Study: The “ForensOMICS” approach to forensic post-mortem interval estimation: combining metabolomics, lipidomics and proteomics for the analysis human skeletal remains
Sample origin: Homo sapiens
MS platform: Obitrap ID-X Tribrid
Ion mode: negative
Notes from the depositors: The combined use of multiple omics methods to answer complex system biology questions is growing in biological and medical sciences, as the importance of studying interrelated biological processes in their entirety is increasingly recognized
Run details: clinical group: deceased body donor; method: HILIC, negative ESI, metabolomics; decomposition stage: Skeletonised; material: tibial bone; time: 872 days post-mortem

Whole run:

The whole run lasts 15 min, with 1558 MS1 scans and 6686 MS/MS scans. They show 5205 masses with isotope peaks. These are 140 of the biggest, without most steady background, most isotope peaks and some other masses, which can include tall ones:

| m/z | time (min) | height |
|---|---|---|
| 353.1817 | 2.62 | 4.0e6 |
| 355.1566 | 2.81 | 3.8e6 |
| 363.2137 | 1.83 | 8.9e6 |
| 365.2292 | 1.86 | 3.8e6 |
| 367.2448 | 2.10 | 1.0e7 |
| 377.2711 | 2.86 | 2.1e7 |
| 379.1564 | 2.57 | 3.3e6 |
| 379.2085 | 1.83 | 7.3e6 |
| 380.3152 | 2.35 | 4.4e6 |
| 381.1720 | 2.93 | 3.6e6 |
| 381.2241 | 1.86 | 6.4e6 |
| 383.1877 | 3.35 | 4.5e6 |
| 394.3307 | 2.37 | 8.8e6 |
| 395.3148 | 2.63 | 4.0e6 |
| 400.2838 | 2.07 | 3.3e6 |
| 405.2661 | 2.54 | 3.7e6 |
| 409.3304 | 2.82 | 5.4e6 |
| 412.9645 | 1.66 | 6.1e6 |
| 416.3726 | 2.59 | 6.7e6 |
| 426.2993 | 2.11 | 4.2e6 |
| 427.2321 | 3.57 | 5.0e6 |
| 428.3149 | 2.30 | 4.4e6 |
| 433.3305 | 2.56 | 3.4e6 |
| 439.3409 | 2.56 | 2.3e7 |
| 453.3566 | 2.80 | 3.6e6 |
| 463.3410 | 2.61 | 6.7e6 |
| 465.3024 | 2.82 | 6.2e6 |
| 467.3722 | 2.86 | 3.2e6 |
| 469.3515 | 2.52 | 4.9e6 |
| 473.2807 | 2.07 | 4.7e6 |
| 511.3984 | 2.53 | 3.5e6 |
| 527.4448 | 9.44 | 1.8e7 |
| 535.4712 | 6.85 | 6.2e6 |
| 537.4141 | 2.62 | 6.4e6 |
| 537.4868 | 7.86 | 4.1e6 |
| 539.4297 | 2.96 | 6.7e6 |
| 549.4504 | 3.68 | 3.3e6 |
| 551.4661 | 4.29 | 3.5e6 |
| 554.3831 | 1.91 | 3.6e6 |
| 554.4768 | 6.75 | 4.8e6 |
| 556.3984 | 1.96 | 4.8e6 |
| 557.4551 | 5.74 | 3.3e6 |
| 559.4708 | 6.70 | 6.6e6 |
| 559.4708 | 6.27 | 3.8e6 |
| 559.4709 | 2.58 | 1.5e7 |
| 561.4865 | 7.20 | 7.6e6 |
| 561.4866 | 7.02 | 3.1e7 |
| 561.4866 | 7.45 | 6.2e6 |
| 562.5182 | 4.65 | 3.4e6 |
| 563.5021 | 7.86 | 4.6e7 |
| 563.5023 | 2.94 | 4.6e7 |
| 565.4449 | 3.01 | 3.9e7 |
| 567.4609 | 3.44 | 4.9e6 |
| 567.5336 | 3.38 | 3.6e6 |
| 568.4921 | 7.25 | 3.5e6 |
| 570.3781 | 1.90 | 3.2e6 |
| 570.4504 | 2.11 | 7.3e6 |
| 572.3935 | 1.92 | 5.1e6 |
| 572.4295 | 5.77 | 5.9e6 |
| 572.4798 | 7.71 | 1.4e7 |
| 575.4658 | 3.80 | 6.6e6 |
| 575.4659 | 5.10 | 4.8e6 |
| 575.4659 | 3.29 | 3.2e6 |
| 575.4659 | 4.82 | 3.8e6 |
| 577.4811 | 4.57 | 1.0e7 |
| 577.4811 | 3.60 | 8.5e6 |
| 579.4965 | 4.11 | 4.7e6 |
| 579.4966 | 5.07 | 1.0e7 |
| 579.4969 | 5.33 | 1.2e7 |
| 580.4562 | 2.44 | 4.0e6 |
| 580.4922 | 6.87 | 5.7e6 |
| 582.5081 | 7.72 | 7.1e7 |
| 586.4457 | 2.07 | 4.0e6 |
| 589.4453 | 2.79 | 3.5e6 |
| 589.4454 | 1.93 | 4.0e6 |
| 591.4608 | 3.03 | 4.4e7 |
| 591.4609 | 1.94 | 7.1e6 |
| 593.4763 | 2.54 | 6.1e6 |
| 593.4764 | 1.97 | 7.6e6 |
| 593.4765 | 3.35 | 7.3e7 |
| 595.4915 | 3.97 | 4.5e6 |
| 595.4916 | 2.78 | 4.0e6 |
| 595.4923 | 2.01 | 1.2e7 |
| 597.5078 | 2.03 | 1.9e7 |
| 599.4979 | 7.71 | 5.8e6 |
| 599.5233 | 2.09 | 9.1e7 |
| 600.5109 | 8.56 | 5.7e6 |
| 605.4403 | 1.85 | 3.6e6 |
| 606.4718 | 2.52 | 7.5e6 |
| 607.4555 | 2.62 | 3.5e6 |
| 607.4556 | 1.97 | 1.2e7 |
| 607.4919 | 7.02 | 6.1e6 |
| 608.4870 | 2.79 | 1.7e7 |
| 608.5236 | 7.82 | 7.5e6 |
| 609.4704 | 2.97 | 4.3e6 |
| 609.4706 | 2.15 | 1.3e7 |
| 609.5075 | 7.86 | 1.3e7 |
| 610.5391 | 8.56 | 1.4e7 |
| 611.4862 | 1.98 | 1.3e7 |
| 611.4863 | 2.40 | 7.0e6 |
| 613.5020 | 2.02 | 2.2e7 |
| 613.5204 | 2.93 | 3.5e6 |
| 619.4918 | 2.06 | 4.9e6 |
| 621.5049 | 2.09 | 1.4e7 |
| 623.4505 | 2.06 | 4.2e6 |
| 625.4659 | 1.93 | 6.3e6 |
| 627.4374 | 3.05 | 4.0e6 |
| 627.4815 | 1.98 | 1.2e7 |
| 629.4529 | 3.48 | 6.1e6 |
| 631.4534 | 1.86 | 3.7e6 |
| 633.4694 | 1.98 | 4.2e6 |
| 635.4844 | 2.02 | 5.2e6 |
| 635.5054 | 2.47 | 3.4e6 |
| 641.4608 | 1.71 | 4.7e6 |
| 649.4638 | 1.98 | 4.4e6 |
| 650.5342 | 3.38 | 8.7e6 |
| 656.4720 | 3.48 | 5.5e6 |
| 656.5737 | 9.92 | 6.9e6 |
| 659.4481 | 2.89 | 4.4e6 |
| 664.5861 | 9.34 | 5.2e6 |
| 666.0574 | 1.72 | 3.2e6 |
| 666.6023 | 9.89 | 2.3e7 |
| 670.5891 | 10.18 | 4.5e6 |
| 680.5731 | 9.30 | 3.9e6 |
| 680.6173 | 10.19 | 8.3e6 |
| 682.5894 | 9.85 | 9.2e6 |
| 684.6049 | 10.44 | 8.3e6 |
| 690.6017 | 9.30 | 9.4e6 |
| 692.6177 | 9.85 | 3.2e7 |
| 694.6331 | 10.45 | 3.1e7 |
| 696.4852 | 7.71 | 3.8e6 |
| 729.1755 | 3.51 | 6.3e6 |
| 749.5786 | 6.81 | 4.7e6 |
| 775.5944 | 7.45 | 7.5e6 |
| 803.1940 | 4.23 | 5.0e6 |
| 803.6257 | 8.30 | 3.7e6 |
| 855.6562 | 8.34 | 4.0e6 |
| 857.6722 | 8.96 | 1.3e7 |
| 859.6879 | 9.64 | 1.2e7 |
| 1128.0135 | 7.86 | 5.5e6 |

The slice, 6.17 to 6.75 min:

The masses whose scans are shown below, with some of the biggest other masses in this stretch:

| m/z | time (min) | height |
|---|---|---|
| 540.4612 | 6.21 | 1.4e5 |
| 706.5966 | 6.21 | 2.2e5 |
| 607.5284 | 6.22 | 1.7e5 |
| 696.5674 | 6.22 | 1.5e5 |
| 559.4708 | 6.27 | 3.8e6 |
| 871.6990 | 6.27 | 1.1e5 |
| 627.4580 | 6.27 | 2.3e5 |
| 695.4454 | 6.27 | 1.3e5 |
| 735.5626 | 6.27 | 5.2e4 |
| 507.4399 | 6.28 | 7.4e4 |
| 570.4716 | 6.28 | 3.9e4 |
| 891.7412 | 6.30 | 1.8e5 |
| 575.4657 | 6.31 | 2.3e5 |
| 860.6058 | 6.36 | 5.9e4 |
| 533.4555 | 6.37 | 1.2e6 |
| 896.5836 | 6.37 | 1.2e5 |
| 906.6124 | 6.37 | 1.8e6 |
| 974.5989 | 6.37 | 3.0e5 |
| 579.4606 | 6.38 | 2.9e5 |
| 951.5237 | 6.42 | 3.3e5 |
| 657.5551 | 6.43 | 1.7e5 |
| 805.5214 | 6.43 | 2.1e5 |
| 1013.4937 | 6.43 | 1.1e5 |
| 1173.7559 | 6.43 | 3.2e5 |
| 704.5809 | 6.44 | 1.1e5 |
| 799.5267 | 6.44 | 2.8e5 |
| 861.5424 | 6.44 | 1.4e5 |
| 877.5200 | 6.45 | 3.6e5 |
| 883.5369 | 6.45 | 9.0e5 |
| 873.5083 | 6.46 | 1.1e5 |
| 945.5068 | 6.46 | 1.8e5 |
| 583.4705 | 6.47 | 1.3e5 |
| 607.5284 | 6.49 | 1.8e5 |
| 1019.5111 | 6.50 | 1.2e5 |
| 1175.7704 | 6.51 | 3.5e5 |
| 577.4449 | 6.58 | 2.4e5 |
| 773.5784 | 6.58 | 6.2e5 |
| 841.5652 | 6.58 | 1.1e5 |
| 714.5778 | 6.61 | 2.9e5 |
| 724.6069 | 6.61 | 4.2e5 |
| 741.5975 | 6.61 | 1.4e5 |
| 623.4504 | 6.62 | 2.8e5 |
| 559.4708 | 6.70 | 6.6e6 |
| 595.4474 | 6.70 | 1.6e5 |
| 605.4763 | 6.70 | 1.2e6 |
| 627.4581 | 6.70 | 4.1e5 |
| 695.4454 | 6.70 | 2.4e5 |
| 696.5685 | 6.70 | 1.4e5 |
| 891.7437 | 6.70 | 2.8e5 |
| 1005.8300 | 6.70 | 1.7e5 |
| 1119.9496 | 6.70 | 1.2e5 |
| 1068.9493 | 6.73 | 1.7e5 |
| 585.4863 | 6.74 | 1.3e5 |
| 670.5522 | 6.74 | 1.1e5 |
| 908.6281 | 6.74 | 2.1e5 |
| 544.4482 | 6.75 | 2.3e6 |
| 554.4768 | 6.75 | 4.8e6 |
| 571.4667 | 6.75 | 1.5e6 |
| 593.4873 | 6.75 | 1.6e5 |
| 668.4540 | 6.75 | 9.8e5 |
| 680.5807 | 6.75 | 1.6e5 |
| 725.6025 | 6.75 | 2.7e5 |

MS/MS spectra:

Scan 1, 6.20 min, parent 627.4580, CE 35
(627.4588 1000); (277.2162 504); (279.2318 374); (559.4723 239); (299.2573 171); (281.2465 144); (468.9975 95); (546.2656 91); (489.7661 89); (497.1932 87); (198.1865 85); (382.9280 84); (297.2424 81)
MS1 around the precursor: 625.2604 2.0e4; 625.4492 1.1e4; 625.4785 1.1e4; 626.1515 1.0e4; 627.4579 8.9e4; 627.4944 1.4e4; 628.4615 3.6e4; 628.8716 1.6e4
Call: Best ion formula, uncertain: C37H64NaO6-. This ion alone may not settle the call.
Assigned peaks: m/z 627.4588 C37H64NaO6- (precursor); m/z 299.2573 C18H35O3-

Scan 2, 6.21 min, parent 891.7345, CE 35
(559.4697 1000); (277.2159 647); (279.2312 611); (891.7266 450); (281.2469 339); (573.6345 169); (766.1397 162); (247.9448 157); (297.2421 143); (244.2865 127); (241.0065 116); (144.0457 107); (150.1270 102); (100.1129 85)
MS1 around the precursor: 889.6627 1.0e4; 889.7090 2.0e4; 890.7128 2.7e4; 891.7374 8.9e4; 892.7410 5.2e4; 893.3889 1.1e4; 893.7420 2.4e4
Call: Best ion formula, uncertain: C58H99O6-.
Assigned peaks: m/z 573.6345 C41H81-; m/z 559.4697 C36H63O4-; m/z 297.2421 C18H33O3-; m/z 281.2469 C18H33O2-; m/z 279.2312 C18H31O2-; m/z 277.2159 C18H29O2-

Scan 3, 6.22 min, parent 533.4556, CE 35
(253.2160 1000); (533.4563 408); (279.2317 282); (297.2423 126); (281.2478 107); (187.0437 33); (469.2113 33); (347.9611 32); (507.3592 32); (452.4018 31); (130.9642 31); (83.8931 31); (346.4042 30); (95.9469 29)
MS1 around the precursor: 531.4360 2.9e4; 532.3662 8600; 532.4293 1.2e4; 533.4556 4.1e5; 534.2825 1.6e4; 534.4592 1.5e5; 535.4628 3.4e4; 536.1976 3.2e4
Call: Ion formula C34H61O4-; adduct and structure open. Class: Fatty Acyls.
Assigned peaks: m/z 533.4563 C34H61O4- (precursor); m/z 297.2423 C18H33O3-; m/z 281.2478 C18H33O2-; m/z 279.2317 C18H31O2-; m/z 253.2160 C16H29O2-

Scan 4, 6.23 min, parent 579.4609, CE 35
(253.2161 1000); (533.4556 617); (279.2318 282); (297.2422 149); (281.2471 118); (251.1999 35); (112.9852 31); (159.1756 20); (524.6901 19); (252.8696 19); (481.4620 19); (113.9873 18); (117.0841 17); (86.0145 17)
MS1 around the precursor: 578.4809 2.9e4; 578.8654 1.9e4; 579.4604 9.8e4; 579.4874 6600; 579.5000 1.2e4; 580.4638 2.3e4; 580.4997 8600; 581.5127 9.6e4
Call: Ion formula C35H63O6-; adduct and structure open. Class: Fatty Acyls.
Assigned peaks: m/z 533.4556 C34H61O4- (loss of CH2O2); m/z 297.2422 C18H33O3-; m/z 281.2471 C18H33O2-; m/z 279.2318 C18H31O2-; m/z 253.2161 C16H29O2-

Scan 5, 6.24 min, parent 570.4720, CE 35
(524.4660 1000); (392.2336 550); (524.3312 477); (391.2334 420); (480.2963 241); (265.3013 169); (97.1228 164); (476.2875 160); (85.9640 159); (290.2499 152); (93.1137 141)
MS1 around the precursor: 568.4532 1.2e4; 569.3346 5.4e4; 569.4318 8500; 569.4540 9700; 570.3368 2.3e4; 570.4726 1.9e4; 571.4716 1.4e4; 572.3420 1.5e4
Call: Best ion formula, uncertain: C33H64NO6-. This scan alone may not settle the call. Some main peaks are unassigned, so the spectrum may be mixed. The spectrum may be mixed.

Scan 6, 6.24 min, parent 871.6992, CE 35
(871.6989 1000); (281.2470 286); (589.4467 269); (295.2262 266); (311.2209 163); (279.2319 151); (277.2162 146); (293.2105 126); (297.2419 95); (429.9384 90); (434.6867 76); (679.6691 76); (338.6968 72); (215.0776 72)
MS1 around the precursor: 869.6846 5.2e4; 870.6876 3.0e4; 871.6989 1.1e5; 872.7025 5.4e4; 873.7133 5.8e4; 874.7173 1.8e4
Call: Best ion formula, uncertain: C54H95O8-.
Assigned peaks: m/z 871.6989 C54H95O8- (precursor); m/z 679.6691 C48H87O- (loss of C6H8O7); m/z 589.4467 C36H61O6-; m/z 311.2209 C18H31O4-; m/z 297.2419 C18H33O3-; m/z 295.2262 C18H31O3-; m/z 293.2105 C18H29O3-; m/z 281.2470 C18H33O2-; m/z 279.2319 C18H31O2-; m/z 277.2162 C18H29O2-; m/z 215.0776 C6H15O8-

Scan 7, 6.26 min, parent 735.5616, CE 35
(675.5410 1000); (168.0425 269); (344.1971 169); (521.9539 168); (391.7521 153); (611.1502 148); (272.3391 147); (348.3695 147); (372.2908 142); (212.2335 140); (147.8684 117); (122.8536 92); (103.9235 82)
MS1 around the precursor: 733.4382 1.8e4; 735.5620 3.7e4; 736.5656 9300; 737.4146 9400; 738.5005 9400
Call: Fragments are those of a sphingomyelin. Mass fits SM 33:0;O2, C38H79N2O6P, as [M+HCOO]-. Only the total of carbons and double bonds is known.
Assigned peaks: m/z 675.5410 C37H76N2O6P- (loss of C2H4O2); m/z 372.2908 C24H38NO2-; m/z 344.1971 C17H31NO4P-; m/z 168.0425 C4H11NO4P-

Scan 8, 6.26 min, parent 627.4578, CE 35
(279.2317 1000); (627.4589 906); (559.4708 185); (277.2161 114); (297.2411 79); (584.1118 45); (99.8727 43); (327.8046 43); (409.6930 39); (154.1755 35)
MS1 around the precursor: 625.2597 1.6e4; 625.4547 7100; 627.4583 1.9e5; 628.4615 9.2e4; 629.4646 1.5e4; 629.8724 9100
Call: Candidate ion formulas, none certain: C34H63N2O8-, score 0.33; C39H63O6-, score 0.12. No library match.

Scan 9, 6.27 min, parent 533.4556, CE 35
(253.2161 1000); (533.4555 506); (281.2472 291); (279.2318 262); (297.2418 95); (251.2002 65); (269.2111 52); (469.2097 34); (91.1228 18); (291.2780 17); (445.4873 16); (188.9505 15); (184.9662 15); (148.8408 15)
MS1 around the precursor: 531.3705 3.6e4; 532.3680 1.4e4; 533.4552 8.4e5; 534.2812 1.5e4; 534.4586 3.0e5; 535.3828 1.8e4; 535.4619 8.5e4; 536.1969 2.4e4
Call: Ion formula C34H61O4-; adduct and structure open. Class: Fatty Acyls.
Assigned peaks: m/z 533.4555 C34H61O4- (precursor); m/z 297.2418 C18H33O3-; m/z 281.2472 C18H33O2-; m/z 279.2318 C18H31O2-; m/z 269.2111 C16H29O3-; m/z 253.2161 C16H29O2-; m/z 251.2002 C16H27O2-

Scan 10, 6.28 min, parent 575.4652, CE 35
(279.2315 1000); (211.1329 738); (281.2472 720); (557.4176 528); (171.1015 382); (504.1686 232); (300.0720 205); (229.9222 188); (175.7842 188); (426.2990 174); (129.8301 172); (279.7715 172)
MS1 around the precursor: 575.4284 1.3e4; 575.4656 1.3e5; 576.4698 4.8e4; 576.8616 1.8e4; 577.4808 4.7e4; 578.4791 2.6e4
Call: Candidate ion formulas, none certain: C36H63O5-, score 0.55. Top candidate: [M-H]- of C36H64O5. Under C36H63O5-: fragments: 281.2472 C18H33O2-, 279.2315 C18H31O2-, 211.1329 C12H19O3-, 171.1015 C9H15O3-. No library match.

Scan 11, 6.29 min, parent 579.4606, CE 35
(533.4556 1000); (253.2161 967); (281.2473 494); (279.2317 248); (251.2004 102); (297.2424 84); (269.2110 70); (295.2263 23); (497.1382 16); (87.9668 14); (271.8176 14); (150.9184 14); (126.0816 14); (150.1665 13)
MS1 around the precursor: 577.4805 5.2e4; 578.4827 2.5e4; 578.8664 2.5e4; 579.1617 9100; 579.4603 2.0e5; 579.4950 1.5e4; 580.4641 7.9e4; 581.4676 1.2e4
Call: Ion formula C35H63O6-; adduct and structure open. Class: Fatty Acyls.
Assigned peaks: m/z 533.4556 C34H61O4- (loss of CH2O2); m/z 297.2424 C18H33O3-; m/z 281.2473 C18H33O2-; m/z 279.2317 C18H31O2-; m/z 269.2110 C16H29O3-; m/z 253.2161 C16H29O2-; m/z 251.2004 C16H27O2-

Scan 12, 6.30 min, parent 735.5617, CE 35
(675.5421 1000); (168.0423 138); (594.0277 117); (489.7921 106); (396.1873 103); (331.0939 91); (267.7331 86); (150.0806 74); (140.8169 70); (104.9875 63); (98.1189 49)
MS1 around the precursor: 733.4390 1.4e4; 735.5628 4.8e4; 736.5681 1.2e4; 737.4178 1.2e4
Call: Lipid: SM 33:0;O2 (C38H79N2O6P, [M+HCOO]-).
Assigned peaks: m/z 675.5421 C37H76N2O6P- (loss of C2H4O2); m/z 168.0423 C4H11NO4P-

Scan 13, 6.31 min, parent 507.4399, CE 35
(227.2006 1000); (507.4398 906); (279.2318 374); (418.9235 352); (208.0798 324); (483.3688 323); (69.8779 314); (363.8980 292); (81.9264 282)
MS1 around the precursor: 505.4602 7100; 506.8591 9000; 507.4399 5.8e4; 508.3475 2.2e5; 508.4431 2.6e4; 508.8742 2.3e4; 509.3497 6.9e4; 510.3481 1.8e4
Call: Best ion formula, uncertain: C32H59O4-.

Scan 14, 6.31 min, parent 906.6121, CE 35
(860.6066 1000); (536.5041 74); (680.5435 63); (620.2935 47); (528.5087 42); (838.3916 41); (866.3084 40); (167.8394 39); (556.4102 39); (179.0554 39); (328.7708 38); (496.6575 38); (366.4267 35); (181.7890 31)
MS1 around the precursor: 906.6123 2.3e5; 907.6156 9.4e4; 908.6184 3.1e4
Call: Best ion formula, uncertain: C51H89NO10P-. This scan alone may not settle the call.
Assigned peaks: m/z 860.6066 C50H87NO8P- (loss of CH2O2); m/z 680.5435 C40H74NO7-; m/z 536.5041 C34H66NO3-

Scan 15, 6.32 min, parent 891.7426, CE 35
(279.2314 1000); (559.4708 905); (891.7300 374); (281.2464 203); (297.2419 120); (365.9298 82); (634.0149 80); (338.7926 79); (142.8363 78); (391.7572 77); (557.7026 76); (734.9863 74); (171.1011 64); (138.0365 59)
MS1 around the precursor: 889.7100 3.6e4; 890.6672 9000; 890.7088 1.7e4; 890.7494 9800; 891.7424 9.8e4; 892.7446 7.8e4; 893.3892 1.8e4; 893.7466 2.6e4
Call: Best ion formula, uncertain: C58H99O6-.
Assigned peaks: m/z 559.4708 C36H63O4-; m/z 297.2419 C18H33O3-; m/z 281.2464 C18H33O2-; m/z 279.2314 C18H31O2-; m/z 171.1011 C9H15O3-

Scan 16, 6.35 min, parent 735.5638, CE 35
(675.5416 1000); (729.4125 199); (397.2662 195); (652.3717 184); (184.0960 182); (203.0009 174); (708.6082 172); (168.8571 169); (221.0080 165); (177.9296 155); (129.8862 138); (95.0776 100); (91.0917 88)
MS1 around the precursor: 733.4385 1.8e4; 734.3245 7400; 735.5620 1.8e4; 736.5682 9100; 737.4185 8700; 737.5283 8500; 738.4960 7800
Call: Tentatively the lipid PE-Cer 35:0;O2 (C37H77N2O6P, [M+CH3COO]-). This scan alone may not settle the call.
Assigned peaks: m/z 675.5416 C37H76N2O6P- (loss of C2H4O2); m/z 184.0960 C9H14NO3-

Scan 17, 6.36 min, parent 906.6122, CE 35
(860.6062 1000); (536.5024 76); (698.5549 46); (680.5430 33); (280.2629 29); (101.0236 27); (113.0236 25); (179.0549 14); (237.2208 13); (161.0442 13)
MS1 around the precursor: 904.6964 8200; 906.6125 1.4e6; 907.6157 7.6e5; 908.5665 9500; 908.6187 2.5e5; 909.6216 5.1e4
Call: Ion formula C47H88NO15-; adduct and structure open. Class: Sphingolipids.
Assigned peaks: m/z 860.6062 C46H86NO13- (loss of CH2O2); m/z 698.5549 C40H76NO8-; m/z 536.5024 C34H66NO3-

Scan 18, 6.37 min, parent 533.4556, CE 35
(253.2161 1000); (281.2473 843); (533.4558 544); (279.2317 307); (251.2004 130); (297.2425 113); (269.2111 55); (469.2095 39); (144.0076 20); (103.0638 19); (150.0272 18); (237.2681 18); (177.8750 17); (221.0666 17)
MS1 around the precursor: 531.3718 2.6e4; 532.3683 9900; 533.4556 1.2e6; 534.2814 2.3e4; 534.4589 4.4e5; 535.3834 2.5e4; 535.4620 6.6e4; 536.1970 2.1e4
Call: Ion formula C34H61O4-; adduct and structure open. Class: Fatty Acyls.
Assigned peaks: m/z 533.4558 C34H61O4- (precursor); m/z 297.2425 C18H33O3-; m/z 281.2473 C18H33O2-; m/z 279.2317 C18H31O2-; m/z 269.2111 C16H29O3-; m/z 253.2161 C16H29O2-; m/z 251.2004 C16H27O2-

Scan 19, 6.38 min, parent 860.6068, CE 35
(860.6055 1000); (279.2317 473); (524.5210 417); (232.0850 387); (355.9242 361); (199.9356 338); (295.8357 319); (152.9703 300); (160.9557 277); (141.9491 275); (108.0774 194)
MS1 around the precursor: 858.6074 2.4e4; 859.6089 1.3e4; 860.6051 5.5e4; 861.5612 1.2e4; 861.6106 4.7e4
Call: Comes out with scan 14, and the two masses fit one molecule, C50H88NO8P, as [M+HCOO]- there and [M-H]- here. From this scan alone: Ion formula C46H86NO13-; adduct and structure open. This ion alone may not settle the call.

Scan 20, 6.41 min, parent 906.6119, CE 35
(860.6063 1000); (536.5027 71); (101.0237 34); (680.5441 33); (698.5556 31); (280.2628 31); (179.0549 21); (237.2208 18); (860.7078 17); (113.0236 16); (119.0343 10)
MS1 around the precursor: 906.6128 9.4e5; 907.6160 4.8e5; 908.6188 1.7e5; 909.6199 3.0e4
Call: Ion formula C47H88NO15-; adduct and structure open. Class: Sphingolipids.
Assigned peaks: m/z 860.6063 C46H86NO13- (loss of CH2O2); m/z 536.5027 C34H66NO3-

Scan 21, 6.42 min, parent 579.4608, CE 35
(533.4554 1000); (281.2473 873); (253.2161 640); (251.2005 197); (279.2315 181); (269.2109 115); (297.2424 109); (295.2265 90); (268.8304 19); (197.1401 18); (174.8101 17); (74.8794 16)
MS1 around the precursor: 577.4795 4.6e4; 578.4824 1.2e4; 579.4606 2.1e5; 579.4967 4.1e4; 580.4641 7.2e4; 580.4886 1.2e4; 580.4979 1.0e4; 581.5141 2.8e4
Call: Ion formula C35H63O6-; adduct and structure open. Class: Fatty Acyls.
Assigned peaks: m/z 533.4554 C34H61O4- (loss of CH2O2); m/z 297.2424 C18H33O3-; m/z 295.2265 C18H31O3-; m/z 281.2473 C18H33O2-; m/z 279.2315 C18H31O2-; m/z 269.2109 C16H29O3-; m/z 253.2161 C16H29O2-; m/z 251.2005 C16H27O2-

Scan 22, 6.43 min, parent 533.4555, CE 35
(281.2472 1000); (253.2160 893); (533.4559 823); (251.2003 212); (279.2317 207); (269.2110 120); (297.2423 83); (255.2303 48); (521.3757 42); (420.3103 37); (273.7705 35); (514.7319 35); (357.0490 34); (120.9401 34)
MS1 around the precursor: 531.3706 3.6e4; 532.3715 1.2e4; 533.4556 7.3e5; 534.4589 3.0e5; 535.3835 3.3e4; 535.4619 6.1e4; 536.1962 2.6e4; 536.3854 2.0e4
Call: Ion formula C34H61O4-; adduct and structure open. Class: Fatty Acyls.
Assigned peaks: m/z 533.4559 C34H61O4- (precursor); m/z 297.2423 C18H33O3-; m/z 281.2472 C18H33O2-; m/z 279.2317 C18H31O2-; m/z 269.2110 C16H29O3-; m/z 255.2303 C16H31O2-; m/z 253.2160 C16H29O2-; m/z 251.2003 C16H27O2-

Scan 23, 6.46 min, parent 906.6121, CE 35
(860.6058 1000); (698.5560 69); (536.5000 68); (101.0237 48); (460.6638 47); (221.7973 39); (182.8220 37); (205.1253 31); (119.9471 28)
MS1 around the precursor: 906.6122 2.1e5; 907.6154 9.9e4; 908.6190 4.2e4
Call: Ion formula C47H88NO15-; adduct and structure open. Class: Sphingolipids.
Assigned peaks: m/z 860.6058 C46H86NO13- (loss of CH2O2); m/z 698.5560 C40H76NO8-; m/z 536.5000 C34H66NO3-; m/z 101.0237 C4H5O3-

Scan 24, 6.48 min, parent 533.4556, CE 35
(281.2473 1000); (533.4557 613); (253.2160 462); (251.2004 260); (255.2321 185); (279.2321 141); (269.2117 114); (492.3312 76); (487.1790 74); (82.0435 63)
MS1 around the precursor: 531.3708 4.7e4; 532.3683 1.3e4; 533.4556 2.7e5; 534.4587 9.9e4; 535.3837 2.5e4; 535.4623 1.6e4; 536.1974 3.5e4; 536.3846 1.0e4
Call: Ion formula C34H61O4-; adduct and structure open. Class: Fatty Acyls.
Assigned peaks: m/z 533.4557 C34H61O4- (precursor); m/z 281.2473 C18H33O2-; m/z 279.2321 C18H31O2-; m/z 269.2117 C16H29O3-; m/z 255.2321 C16H31O2-; m/z 253.2160 C16H29O2-; m/z 251.2004 C16H27O2-

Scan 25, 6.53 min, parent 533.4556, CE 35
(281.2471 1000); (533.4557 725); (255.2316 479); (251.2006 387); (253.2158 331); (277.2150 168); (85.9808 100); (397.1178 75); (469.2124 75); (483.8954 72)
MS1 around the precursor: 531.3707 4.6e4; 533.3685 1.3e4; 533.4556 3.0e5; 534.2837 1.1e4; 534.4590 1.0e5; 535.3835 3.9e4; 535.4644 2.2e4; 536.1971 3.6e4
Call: Ion formula C34H61O4-; adduct and structure open. Class: Fatty Acyls.
Assigned peaks: m/z 533.4557 C34H61O4- (precursor); m/z 281.2471 C18H33O2-; m/z 277.2150 C18H29O2-; m/z 255.2316 C16H31O2-; m/z 253.2158 C16H29O2-; m/z 251.2006 C16H27O2-

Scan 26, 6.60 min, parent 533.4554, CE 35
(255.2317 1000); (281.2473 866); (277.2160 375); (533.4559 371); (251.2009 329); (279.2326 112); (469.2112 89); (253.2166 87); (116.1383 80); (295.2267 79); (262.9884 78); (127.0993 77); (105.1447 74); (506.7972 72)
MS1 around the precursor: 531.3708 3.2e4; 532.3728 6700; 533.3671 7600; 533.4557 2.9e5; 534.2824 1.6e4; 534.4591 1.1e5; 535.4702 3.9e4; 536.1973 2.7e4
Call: Ion formula C34H61O4-; adduct and structure open. Class: Fatty Acyls.
Assigned peaks: m/z 533.4559 C34H61O4- (precursor); m/z 295.2267 C18H31O3-; m/z 281.2473 C18H33O2-; m/z 279.2326 C18H31O2-; m/z 277.2160 C18H29O2-; m/z 255.2317 C16H31O2-; m/z 253.2166 C16H29O2-; m/z 251.2009 C16H27O2-

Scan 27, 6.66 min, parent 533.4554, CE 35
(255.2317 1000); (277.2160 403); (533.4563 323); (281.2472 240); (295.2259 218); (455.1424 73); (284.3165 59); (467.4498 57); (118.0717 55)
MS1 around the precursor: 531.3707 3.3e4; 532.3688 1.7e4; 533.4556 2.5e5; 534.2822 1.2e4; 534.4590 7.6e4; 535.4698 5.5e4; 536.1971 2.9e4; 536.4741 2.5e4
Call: Ion formula C34H61O4-; adduct and structure open. Class: Fatty Acyls.
Assigned peaks: m/z 533.4563 C34H61O4- (precursor); m/z 467.4498 C30H59O3- (loss of C4H2O); m/z 295.2259 C18H31O3-; m/z 281.2472 C18H33O2-; m/z 277.2160 C18H29O2-; m/z 255.2317 C16H31O2-

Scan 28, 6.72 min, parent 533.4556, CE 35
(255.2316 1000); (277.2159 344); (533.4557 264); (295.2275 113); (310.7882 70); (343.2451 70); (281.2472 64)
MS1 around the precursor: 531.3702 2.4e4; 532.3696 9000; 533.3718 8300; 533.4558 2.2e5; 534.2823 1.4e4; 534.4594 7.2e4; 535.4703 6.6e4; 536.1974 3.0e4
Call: Ion formula C34H61O4-; adduct and structure open. Class: Fatty Acyls.
Assigned peaks: m/z 533.4557 C34H61O4- (precursor); m/z 295.2275 C18H31O3-; m/z 281.2472 C18H33O2-; m/z 277.2159 C18H29O2-; m/z 255.2316 C16H31O2-

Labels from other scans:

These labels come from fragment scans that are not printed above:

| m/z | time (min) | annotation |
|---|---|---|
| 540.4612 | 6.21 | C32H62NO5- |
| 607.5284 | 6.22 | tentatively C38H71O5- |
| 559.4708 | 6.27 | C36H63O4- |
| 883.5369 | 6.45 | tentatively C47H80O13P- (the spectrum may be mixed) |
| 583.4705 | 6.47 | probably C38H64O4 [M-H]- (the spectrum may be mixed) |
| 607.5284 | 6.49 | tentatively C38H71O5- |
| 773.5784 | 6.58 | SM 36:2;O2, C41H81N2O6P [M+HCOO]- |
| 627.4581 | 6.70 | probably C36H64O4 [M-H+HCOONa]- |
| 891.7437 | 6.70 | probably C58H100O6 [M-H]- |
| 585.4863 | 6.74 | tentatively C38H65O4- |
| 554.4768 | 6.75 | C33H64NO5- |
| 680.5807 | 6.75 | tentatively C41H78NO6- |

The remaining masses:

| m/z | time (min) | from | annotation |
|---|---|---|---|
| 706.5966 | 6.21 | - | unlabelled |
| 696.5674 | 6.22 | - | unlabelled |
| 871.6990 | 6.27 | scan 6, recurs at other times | tentatively C54H95O8- (perhaps background, or a peak's tail) |
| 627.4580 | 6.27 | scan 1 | tentatively C37H64NaO6- |
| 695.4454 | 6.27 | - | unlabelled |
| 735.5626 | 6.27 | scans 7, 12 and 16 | SM 33:0;O2, C38H79N2O6P [M+HCOO]- |
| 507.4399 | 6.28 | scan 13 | tentatively C32H59O4- |
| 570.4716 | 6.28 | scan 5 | tentatively C33H64NO6- (the spectrum may be mixed) |
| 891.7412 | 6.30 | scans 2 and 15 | tentatively C58H99O6- |
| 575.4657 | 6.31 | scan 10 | unlabelled |
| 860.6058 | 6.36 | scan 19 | probably C46H86NO13-, which with 906.6124, 896.5836 and 974.5989 fits [M-H]- of C46H87NO13 |
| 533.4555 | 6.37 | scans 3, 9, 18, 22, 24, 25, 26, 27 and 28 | C34H61O4- |
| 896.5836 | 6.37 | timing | probably [M+Cl]- of the molecule that gives 860.6058 (C46H87NO13) |
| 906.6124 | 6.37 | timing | probably [M+HCOO]- of the molecule that gives 860.6058 (C46H87NO13) |
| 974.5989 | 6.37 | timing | probably [M+CF3COO]- of the molecule that gives 860.6058 (C46H87NO13) |
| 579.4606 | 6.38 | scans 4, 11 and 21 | C35H63O6- |
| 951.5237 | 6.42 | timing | probably [M+HCOO+HCOONa]- of the molecule that gives 883.5369 (tentatively C46H79O11P) |
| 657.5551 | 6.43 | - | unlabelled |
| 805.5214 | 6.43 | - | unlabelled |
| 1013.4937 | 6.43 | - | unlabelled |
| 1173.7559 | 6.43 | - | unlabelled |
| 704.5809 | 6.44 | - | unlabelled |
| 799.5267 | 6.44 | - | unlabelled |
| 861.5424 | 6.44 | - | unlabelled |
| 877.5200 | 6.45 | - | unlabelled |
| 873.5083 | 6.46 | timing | probably [M+Cl]- of the molecule that gives 883.5369 (tentatively C46H79O11P) |
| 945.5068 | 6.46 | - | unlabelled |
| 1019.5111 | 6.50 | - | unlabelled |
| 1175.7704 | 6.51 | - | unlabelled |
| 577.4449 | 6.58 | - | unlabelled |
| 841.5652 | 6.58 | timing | probably [M+HCOO+HCOONa]- of the molecule that gives 773.5784 (SM 36:2;O2) |
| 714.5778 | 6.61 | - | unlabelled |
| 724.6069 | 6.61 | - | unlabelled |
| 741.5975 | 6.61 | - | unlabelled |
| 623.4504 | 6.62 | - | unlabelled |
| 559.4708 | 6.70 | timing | probably [M-H]- of the molecule that gives 627.4581 (C36H64O4) |
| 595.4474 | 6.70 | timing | probably [M+Cl]- of the molecule that gives 627.4581 (C36H64O4) |
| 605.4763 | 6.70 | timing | probably [M+HCOO]- of the molecule that gives 627.4581 (C36H64O4) |
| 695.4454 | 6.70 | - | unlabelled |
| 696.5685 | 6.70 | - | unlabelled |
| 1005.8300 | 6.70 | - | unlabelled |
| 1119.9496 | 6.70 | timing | probably [2M-H]- of the molecule that gives 627.4581 (C36H64O4) |
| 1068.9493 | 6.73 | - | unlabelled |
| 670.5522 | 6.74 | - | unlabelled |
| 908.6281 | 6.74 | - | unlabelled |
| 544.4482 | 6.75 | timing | probably [M+Cl]- of the molecule that gives 554.4768 (C32H63NO3) |
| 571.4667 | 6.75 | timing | probably [M+NO3]- of the molecule that gives 554.4768 (C32H63NO3) |
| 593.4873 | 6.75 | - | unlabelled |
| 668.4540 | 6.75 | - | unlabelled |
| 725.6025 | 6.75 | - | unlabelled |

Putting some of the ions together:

- At 6.36 min, 4 masses probably come from one molecule, C46H87NO13: 860.6058 [M-H]-, 906.6124 [M+HCOO]-, 896.5836 [M+Cl]- and 974.5989 [M+CF3COO]-.
- At 6.45 min, 3 masses probably come from one molecule, C46H79O11P: 883.5369 [M+HCOO]-, 873.5083 [M+Cl]- and 951.5237 [M+HCOO+HCOONa]-.
- At 6.58 min, 2 masses probably come from one molecule, SM 36:2;O2 (C41H81N2O6P): 773.5784 [M+HCOO]- and 841.5652 [M+HCOO+HCOONa]-.
- At 6.70 min, 5 masses probably come from one molecule, C36H64O4: 627.4581 [M-H+HCOONa]-, 559.4708 [M-H]-, 605.4763 [M+HCOO]-, 595.4474 [M+Cl]- and 1119.9496 [2M-H]-.
- At 6.75 min, 3 masses probably come from one molecule, C32H63NO3: 554.4768 [M+HCOO]-, 544.4482 [M+Cl]- and 571.4667 [M+NO3]-.